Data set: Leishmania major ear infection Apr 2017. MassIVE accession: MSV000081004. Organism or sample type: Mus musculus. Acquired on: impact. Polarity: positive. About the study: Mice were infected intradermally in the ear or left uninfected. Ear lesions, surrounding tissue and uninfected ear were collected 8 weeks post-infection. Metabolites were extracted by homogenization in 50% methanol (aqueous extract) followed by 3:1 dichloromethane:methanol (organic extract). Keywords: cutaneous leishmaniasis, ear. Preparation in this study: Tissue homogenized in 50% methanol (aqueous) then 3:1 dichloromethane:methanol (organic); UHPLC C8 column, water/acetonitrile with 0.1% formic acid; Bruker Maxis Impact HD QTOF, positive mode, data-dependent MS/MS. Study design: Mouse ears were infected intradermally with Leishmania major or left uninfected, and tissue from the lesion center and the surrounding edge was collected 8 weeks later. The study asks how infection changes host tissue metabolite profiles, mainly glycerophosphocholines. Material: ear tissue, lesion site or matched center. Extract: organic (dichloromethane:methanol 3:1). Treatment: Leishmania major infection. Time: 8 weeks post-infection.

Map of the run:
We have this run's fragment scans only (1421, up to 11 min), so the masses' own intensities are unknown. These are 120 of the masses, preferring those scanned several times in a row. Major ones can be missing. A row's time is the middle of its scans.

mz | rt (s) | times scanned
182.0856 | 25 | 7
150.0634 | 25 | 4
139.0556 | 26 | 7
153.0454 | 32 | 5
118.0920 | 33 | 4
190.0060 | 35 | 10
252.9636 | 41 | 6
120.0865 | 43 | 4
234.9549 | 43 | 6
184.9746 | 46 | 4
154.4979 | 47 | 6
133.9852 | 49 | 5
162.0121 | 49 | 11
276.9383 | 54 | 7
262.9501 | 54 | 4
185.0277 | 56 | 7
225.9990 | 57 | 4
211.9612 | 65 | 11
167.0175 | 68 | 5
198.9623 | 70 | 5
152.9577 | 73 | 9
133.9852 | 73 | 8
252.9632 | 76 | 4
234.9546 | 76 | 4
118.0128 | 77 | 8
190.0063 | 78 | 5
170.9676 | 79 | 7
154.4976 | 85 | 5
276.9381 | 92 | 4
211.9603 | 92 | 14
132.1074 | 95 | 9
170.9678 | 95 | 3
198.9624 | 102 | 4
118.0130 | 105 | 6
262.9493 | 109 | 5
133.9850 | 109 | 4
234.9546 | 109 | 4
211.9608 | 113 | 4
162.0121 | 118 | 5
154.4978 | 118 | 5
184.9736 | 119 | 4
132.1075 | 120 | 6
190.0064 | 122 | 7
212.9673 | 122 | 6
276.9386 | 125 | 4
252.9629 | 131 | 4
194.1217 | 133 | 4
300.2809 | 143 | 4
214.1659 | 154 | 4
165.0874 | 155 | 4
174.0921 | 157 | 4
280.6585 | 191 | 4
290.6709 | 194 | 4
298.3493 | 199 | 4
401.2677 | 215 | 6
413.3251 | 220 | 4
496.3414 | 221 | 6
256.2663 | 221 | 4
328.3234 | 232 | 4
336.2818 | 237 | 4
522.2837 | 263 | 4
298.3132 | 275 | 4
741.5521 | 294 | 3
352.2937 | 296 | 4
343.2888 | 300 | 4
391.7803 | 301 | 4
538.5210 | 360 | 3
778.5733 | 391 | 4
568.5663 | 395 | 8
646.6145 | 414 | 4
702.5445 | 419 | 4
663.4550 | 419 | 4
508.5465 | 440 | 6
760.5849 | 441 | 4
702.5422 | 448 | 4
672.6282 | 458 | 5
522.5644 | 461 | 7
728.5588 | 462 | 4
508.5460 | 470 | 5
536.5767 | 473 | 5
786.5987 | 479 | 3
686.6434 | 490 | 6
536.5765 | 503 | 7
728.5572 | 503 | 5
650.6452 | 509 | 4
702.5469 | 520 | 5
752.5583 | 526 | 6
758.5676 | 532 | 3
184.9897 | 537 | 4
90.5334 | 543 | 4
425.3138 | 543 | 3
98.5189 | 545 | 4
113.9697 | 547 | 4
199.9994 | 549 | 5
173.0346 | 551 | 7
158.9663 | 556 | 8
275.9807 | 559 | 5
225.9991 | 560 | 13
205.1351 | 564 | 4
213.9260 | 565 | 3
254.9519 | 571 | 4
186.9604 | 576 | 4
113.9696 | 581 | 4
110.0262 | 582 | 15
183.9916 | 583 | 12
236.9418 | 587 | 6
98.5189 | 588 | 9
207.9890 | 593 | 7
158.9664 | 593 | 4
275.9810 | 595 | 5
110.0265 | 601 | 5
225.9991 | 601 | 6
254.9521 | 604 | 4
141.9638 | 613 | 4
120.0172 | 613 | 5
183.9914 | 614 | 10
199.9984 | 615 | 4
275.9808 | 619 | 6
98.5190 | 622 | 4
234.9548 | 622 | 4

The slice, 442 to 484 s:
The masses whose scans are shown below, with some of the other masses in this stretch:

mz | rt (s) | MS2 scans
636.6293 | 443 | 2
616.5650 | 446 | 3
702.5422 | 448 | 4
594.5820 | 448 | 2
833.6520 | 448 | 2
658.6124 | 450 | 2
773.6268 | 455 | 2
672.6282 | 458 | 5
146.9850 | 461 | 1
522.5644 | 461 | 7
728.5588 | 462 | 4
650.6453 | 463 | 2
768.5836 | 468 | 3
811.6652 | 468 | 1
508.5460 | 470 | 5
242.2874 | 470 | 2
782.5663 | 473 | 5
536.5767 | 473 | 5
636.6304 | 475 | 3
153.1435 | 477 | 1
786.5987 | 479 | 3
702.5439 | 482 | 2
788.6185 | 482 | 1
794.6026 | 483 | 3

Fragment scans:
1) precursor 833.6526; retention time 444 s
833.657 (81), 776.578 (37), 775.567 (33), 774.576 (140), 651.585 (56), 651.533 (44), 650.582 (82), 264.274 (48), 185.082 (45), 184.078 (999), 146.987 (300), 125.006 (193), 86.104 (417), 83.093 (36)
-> Best ion formula, uncertain: C47H91N2NaO6P+.
Peak assignments: m/z 774.576 C44H82NNaO6P+ loss of C3H9N; m/z 833.657 C47H91N2NaO6P+ (precursor)

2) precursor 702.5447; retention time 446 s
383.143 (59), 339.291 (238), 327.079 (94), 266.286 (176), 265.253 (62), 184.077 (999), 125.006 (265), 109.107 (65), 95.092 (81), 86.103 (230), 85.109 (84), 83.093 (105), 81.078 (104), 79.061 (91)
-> Ion C39H77NO7P+, likely [M+H]+ of C39H76NO7P; structure open.
Peak assignments: m/z 184.077 C12H10NO+; m/z 265.253 C18H33O+; m/z 266.286 C18H36N+; m/z 339.291 C21H39O3+

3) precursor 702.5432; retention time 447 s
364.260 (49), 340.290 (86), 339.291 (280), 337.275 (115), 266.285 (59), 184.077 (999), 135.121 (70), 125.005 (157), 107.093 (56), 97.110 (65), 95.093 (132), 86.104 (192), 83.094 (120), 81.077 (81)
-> Ion C39H77NO7P+, likely [M+H]+ of C39H76NO7P; structure open. Class: Glycerophospholipids.
Peak assignments: m/z 184.077 C12H10NO+; m/z 266.285 C18H36N+; m/z 337.275 C21H37O3+; m/z 339.291 C21H39O3+; m/z 364.260 C18H39NO4P+

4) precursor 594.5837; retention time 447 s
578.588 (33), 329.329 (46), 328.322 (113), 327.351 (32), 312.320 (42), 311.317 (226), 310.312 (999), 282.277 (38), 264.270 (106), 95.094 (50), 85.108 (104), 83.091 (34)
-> Ion C38H76NO3+, likely [M+H]+ of C38H75NO3; structure open.
Peak assignments: m/z 264.270 C18H34N+; m/z 310.312 C20H40NO+; m/z 328.322 C20H42NO2+
Chance of each structure for C38H75NO3 [M+H]+: 2-(octadecanoylamino)ethyl octadecanoate, CCCCCCCCCCCCCCCCCC(=O)NCCOC(=O)CCCCCCCCCCCCCCCCC: 18%; N-(2-hydroxyethyl)-N-octadecanoyloctadecanamide, CCCCCCCCCCCCCCCCCC(=O)N(CCO)C(=O)CCCCCCCCCCCCCCCCC: 3%; something else: 79%

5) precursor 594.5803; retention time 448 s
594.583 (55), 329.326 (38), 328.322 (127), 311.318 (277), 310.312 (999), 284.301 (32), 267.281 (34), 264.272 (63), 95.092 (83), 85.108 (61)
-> Ion C38H76NO3+, likely [M+H]+ of C38H75NO3; structure open. Class: Fatty Acyls.
Peak assignments: m/z 310.312 C20H40NO+; m/z 328.322 C20H42NO2+; m/z 594.583 C38H76NO3+ (precursor)
Chance of each structure for C38H75NO3 [M+H]+: 2-(octadecanoylamino)ethyl octadecanoate, CCCCCCCCCCCCCCCCCC(=O)NCCOC(=O)CCCCCCCCCCCCCCCCC: 16%; CCCCCCCCCCCCCCCCCC(=O)NCCCCCCCCCCCCCCCCCCCC(=O)O (in silico): 5%; N-(2-hydroxyethyl)-N-octadecanoyloctadecanamide, CCCCCCCCCCCCCCCCCC(=O)N(CCO)C(=O)CCCCCCCCCCCCCCCCC: 4%; something else: 75%

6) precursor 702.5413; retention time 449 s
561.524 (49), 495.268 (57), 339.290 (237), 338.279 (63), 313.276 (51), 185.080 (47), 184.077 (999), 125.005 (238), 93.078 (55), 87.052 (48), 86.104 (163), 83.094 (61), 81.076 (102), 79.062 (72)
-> Ion C39H77NO7P+, likely [M+H]+ of C39H76NO7P; structure open.
Peak assignments: m/z 184.077 C12H10NO+; m/z 313.276 C19H37O3+; m/z 339.290 C21H39O3+; m/z 561.524 C37H69O3+ loss of C2H8NO4P

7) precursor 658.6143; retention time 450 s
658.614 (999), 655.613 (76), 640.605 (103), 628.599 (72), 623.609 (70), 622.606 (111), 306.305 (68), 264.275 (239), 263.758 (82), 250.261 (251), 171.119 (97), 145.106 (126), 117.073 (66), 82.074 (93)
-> Best ion formula, uncertain: C41H81NNaO3+. Another ion of the same compound would help confirm this.

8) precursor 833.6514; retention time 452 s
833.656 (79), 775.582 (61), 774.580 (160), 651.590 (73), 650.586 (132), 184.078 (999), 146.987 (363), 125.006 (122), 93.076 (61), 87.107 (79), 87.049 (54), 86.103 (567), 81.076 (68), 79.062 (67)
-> Best ion formula, uncertain: C47H91N2NaO6P+.
Peak assignments: m/z 184.078 C12H10NO+; m/z 774.580 C44H82NNaO6P+ loss of C3H9N; m/z 833.656 C47H91N2NaO6P+ (precursor)

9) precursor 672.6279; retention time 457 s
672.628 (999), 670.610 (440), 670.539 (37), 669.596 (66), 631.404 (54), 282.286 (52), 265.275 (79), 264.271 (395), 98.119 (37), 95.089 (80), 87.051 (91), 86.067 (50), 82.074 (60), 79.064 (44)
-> Ion formula C42H83NNaO3+; adduct and structure open. Another ion of the same compound would help confirm this.

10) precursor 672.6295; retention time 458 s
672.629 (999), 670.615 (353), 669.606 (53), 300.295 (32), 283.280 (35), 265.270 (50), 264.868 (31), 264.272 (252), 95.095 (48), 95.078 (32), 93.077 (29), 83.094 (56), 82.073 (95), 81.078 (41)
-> Best ion formula, uncertain: C42H83NNaO3+. Another ion of the same compound would help confirm this.

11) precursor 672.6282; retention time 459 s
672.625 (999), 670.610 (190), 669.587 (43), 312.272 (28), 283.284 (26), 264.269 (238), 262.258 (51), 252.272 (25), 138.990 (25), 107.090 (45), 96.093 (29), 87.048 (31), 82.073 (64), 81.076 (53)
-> Best ion formula, uncertain: C42H83NNaO3+. Another ion of the same compound would help confirm this.

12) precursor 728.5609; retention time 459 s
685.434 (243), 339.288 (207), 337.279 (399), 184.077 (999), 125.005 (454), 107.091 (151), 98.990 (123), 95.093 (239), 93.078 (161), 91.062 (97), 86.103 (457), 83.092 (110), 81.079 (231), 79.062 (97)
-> Ion C41H79NO7P+, likely [M+H]+ of C41H78NO7P; structure open.

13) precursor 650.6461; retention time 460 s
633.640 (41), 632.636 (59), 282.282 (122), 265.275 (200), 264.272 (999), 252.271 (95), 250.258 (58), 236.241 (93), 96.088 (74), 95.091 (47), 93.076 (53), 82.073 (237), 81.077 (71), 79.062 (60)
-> The fragments point to ceramide: Cer 18:1;O2/24:0, C42H83NO3, [M+H]+.
Peak assignments: m/z 252.271 C17H34N+; m/z 282.282 C18H36NO+; m/z 632.636 C42H82NO2+ loss of H2O

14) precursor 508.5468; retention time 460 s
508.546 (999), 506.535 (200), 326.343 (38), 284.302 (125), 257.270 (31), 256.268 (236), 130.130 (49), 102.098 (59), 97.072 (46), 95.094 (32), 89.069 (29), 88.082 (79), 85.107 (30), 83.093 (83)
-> Best ion formula, uncertain: C34H70NO+. A better scan would help confirm this.

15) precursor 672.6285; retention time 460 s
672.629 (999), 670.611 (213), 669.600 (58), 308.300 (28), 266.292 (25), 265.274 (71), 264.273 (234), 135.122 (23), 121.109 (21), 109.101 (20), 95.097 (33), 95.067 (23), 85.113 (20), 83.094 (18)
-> Appears at about the same time as scan 13, and together they fit one molecule, C42H83NO3, as [M+H]+ there and [M+Na]+ here. So this ion is probably C42H83NNaO3+.

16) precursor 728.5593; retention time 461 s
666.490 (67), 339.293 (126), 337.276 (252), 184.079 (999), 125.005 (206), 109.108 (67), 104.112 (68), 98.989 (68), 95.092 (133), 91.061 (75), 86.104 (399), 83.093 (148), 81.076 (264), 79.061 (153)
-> Best ion formula, uncertain: C41H79NO7P+. Some main peaks are unassigned, so the spectrum may be mixed.

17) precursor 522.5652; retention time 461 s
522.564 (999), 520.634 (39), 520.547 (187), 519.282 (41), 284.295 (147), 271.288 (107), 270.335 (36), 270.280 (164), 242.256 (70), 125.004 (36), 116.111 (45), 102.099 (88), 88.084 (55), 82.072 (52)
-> Ranked ion formulas (unconfirmed): C35H72NO+ 0.13. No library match.

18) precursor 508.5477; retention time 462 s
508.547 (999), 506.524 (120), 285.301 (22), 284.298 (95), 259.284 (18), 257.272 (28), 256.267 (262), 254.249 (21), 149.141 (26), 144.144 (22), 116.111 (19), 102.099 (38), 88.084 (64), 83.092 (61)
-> Ion C34H70NO+, likely [M+H]+ of C34H69NO; structure open.

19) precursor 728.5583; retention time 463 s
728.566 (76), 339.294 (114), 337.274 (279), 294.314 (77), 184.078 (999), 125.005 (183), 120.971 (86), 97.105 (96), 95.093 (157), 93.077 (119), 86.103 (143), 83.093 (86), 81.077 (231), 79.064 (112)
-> Ion C41H79NO7P+, likely [M+H]+ of C41H78NO7P; structure open.
Peak assignments: m/z 184.078 C12H10NO+; m/z 337.274 C21H37O3+; m/z 728.566 C41H79NO7P+ (precursor)

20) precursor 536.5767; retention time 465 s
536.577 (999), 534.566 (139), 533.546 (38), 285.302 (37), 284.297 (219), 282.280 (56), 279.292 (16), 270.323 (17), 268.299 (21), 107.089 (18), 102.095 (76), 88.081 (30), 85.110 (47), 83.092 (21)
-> Tentatively N-octadecyloctadecanamide, CCCCCCCCCCCCCCCCCCNC(=O)CCCCCCCCCCCCCCCCC or a related isomer (C36H73NO, [M+H]+).

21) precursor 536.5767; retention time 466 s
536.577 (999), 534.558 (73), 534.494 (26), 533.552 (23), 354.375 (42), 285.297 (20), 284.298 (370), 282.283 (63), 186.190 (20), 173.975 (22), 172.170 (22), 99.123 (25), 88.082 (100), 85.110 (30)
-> Ion C36H74NO+, likely [M+H]+ of C36H73NO; structure open.
Peak assignments: m/z 172.170 C10H22NO+; m/z 282.283 C18H36NO+; m/z 284.298 C18H38NO+; m/z 354.375 C23H48NO+ loss of C13H26; m/z 536.577 C36H74NO+ (precursor)
Chance of each structure for C36H73NO [M+H]+: N-octadecyloctadecanamide, CCCCCCCCCCCCCCCCCCNC(=O)CCCCCCCCCCCCCCCCC: 38%; something else: 62%

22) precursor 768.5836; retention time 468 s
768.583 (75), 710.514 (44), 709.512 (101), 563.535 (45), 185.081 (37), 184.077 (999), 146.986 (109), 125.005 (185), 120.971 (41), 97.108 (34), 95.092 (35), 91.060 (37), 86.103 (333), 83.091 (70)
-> Likely the lipid PC O-36:4 (C44H82NO7P, [M+H]+).
Peak assignments: m/z 146.986 C4H4O4P+; m/z 184.077 C12H10NO+

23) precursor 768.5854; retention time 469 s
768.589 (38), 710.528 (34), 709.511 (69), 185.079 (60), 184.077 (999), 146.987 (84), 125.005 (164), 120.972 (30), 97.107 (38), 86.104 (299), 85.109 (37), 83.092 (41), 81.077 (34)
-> Likely the lipid PC O-36:4 (C44H82NO7P, [M+H]+).
Peak assignments: m/z 184.077 C12H10NO+; m/z 768.589 C44H83NO7P+ (precursor)

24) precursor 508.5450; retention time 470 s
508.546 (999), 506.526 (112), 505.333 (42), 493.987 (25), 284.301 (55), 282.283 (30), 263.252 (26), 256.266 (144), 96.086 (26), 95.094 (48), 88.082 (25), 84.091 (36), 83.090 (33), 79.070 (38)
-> Best ion formula, uncertain: C34H70NO+.

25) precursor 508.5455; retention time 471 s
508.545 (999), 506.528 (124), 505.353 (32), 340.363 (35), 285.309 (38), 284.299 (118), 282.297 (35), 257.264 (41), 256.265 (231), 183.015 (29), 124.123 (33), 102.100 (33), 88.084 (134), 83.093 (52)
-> Best ion formula, uncertain: C34H70NO+.

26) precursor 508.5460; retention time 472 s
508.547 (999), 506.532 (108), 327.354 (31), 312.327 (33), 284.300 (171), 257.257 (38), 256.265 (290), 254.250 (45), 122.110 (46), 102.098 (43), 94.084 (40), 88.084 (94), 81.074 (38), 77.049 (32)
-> Best ion formula, uncertain: C34H70NO+. A better scan would help confirm this.

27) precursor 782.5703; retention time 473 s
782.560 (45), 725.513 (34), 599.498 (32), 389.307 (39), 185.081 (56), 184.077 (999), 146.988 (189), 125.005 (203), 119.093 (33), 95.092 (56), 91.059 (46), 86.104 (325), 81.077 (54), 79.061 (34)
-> Likely the lipid PC 36:4 (C44H80NO8P, [M+H]+).
Peak assignments: m/z 184.077 C12H10NO+

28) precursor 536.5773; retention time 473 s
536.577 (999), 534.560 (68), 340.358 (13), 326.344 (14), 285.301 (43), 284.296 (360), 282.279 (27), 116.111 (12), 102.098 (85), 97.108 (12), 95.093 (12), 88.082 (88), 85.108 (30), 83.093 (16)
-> Ion C36H74NO+, likely [M+H]+ of C36H73NO; structure open.
Peak assignments: m/z 282.279 C18H36NO+; m/z 284.296 C18H38NO+; m/z 536.577 C36H74NO+ (precursor)
Chance of each structure for C36H73NO [M+H]+: N-octadecyloctadecanamide, CCCCCCCCCCCCCCCCCCNC(=O)CCCCCCCCCCCCCCCCC: 45%; 16-methyl-N-(16-methylheptadecyl)heptadecanamide, CC(C)CCCCCCCCCCCCCCCNC(=O)CCCCCCCCCCCCCCC(C)C: 5%; something else: 50%

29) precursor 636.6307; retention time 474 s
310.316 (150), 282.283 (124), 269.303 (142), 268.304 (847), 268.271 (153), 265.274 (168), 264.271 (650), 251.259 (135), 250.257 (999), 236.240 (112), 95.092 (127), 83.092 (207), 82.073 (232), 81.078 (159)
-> [M+H]+ of Cer 41:1;O2, C41H81NO3 (rule-based lipid annotation).
Peak assignments: m/z 236.240 C16H30N+; m/z 264.271 C18H34N+; m/z 282.283 C18H36NO+

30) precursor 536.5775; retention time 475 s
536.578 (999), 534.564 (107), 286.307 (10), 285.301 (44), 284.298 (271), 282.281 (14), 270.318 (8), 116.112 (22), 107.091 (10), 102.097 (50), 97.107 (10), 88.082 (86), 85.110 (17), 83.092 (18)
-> Tentatively N-octadecyloctadecanamide, CCCCCCCCCCCCCCCCCCNC(=O)CCCCCCCCCCCCCCCCC or a related isomer (C36H73NO, [M+H]+).

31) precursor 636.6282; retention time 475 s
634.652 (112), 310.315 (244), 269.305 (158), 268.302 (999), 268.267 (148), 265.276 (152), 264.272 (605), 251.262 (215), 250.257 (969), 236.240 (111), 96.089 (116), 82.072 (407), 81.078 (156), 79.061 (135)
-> [M+H]+ of Cer 41:1;O2, C41H81NO3 (rule-based lipid annotation).
Peak assignments: m/z 236.240 C16H30N+; m/z 264.272 C18H34N+; m/z 268.302 C18H38N+; m/z 310.315 C20H40NO+

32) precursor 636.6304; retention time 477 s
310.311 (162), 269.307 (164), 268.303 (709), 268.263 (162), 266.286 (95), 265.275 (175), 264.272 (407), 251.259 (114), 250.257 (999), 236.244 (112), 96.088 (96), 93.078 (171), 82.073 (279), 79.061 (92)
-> Best ion formula, uncertain: C41H82NO3+. A better scan would help confirm this.

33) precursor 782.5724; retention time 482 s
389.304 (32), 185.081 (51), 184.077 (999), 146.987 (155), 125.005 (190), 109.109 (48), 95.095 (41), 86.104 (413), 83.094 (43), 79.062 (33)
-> Ion C44H81NO8P+, likely [M+H]+ of C44H80NO8P; structure open.
Peak assignments: m/z 184.077 C12H10NO+

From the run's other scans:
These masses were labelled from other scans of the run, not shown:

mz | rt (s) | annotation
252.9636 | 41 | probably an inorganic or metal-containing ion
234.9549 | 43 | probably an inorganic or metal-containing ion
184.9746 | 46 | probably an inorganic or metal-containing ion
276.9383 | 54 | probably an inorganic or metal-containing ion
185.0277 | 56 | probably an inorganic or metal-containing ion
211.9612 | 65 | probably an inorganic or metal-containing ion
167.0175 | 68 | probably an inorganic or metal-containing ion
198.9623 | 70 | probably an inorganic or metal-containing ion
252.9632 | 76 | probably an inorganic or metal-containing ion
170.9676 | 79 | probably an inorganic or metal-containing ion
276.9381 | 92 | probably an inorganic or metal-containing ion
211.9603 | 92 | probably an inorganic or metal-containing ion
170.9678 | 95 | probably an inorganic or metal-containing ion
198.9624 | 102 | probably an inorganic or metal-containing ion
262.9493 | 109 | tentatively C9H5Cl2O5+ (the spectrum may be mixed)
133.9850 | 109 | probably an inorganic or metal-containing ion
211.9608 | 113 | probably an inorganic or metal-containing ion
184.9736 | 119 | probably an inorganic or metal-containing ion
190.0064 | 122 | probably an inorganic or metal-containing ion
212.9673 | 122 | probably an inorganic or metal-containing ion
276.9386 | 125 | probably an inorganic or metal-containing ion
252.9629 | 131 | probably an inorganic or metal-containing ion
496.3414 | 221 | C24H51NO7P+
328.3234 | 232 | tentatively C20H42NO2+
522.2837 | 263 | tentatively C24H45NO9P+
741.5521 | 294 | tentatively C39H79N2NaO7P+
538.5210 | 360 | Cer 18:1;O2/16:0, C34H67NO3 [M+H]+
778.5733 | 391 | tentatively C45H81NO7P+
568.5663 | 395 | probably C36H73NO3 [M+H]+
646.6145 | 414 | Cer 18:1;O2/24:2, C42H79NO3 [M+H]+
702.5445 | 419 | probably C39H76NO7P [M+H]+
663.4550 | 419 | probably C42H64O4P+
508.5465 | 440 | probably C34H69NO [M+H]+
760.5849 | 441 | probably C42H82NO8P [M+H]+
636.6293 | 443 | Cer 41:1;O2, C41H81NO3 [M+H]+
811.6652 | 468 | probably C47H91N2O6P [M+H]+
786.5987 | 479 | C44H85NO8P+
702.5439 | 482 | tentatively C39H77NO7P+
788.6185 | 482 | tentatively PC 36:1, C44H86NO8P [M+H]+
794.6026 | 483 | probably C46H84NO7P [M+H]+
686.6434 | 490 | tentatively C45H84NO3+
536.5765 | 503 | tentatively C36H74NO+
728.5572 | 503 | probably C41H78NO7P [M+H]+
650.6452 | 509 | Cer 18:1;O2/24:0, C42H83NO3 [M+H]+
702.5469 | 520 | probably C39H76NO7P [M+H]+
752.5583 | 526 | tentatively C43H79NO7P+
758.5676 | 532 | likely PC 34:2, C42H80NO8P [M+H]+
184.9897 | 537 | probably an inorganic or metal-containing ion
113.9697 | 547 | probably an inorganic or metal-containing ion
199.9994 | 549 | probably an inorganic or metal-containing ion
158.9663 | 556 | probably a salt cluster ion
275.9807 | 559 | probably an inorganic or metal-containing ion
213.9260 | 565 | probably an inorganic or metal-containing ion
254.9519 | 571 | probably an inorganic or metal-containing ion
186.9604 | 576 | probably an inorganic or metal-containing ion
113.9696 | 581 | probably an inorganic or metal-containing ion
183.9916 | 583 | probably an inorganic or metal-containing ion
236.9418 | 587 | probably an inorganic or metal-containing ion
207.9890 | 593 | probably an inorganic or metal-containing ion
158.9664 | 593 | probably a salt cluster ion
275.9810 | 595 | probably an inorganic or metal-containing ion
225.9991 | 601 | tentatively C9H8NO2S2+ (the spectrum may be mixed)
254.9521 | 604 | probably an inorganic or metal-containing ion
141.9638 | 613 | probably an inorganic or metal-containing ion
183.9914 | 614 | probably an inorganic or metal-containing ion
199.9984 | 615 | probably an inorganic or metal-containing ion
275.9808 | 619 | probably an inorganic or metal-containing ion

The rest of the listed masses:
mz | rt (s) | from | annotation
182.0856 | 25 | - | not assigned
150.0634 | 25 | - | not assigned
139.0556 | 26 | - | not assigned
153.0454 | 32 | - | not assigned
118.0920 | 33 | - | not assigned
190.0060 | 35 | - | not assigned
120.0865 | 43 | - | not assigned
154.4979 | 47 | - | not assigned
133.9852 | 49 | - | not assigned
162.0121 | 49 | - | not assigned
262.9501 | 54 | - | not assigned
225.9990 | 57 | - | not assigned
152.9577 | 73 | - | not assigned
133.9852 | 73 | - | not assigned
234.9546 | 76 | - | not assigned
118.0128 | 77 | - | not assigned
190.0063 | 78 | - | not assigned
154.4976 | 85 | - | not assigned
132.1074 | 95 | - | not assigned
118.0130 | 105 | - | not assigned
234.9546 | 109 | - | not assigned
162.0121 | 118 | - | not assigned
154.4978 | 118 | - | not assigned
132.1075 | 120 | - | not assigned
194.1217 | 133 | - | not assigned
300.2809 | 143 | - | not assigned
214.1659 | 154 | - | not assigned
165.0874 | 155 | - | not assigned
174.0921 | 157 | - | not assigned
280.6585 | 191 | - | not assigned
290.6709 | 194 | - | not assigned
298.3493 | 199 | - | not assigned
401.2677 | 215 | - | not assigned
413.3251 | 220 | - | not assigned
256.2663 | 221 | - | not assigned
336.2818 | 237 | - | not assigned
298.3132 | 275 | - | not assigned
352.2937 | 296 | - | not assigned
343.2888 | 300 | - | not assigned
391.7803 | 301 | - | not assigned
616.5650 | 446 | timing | probably [M+Na]+ of the molecule that gives 594.5820 (C38H75NO3)
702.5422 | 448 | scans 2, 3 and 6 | probably C39H76NO7P [M+H]+
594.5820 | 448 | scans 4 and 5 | probably C38H75NO3 [M+H]+
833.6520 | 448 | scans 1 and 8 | tentatively C47H91N2NaO6P+
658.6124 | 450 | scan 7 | tentatively C41H81NNaO3+
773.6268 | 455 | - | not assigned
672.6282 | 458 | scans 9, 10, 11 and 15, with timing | probably [M+Na]+ of the molecule that gives 650.6453 (Cer 18:1;O2/24:0)
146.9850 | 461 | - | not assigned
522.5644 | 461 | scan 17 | not assigned
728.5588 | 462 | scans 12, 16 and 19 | probably C41H78NO7P [M+H]+
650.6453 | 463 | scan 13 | Cer 18:1;O2/24:0, C42H83NO3 [M+H]+
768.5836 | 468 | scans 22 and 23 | likely PC O-36:4, C44H82NO7P [M+H]+
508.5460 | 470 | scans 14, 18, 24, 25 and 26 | probably C34H69NO [M+H]+
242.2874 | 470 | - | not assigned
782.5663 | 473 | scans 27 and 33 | likely PC 36:4, C44H80NO8P [M+H]+
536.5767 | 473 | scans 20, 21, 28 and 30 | tentatively N-octadecyloctadecanamide or an isomer, C36H73NO [M+H]+, usually a lab contaminant
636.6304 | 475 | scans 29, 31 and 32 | Cer 41:1;O2, C41H81NO3 [M+H]+
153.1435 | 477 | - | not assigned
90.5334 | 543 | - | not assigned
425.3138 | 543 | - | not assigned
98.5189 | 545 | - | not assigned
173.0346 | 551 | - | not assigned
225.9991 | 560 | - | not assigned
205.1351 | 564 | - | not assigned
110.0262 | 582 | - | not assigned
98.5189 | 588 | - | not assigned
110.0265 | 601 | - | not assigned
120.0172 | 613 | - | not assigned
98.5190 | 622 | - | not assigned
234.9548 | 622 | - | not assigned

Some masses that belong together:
- At 448 s, 2 masses probably come from one molecule, C38H75NO3: 594.5820 [M+H]+ and 616.5650 [M+Na]+.
- At 463 s, 2 masses probably come from one molecule, Cer 18:1;O2/24:0 (C42H83NO3): 650.6453 [M+H]+ and 672.6282 [M+Na]+.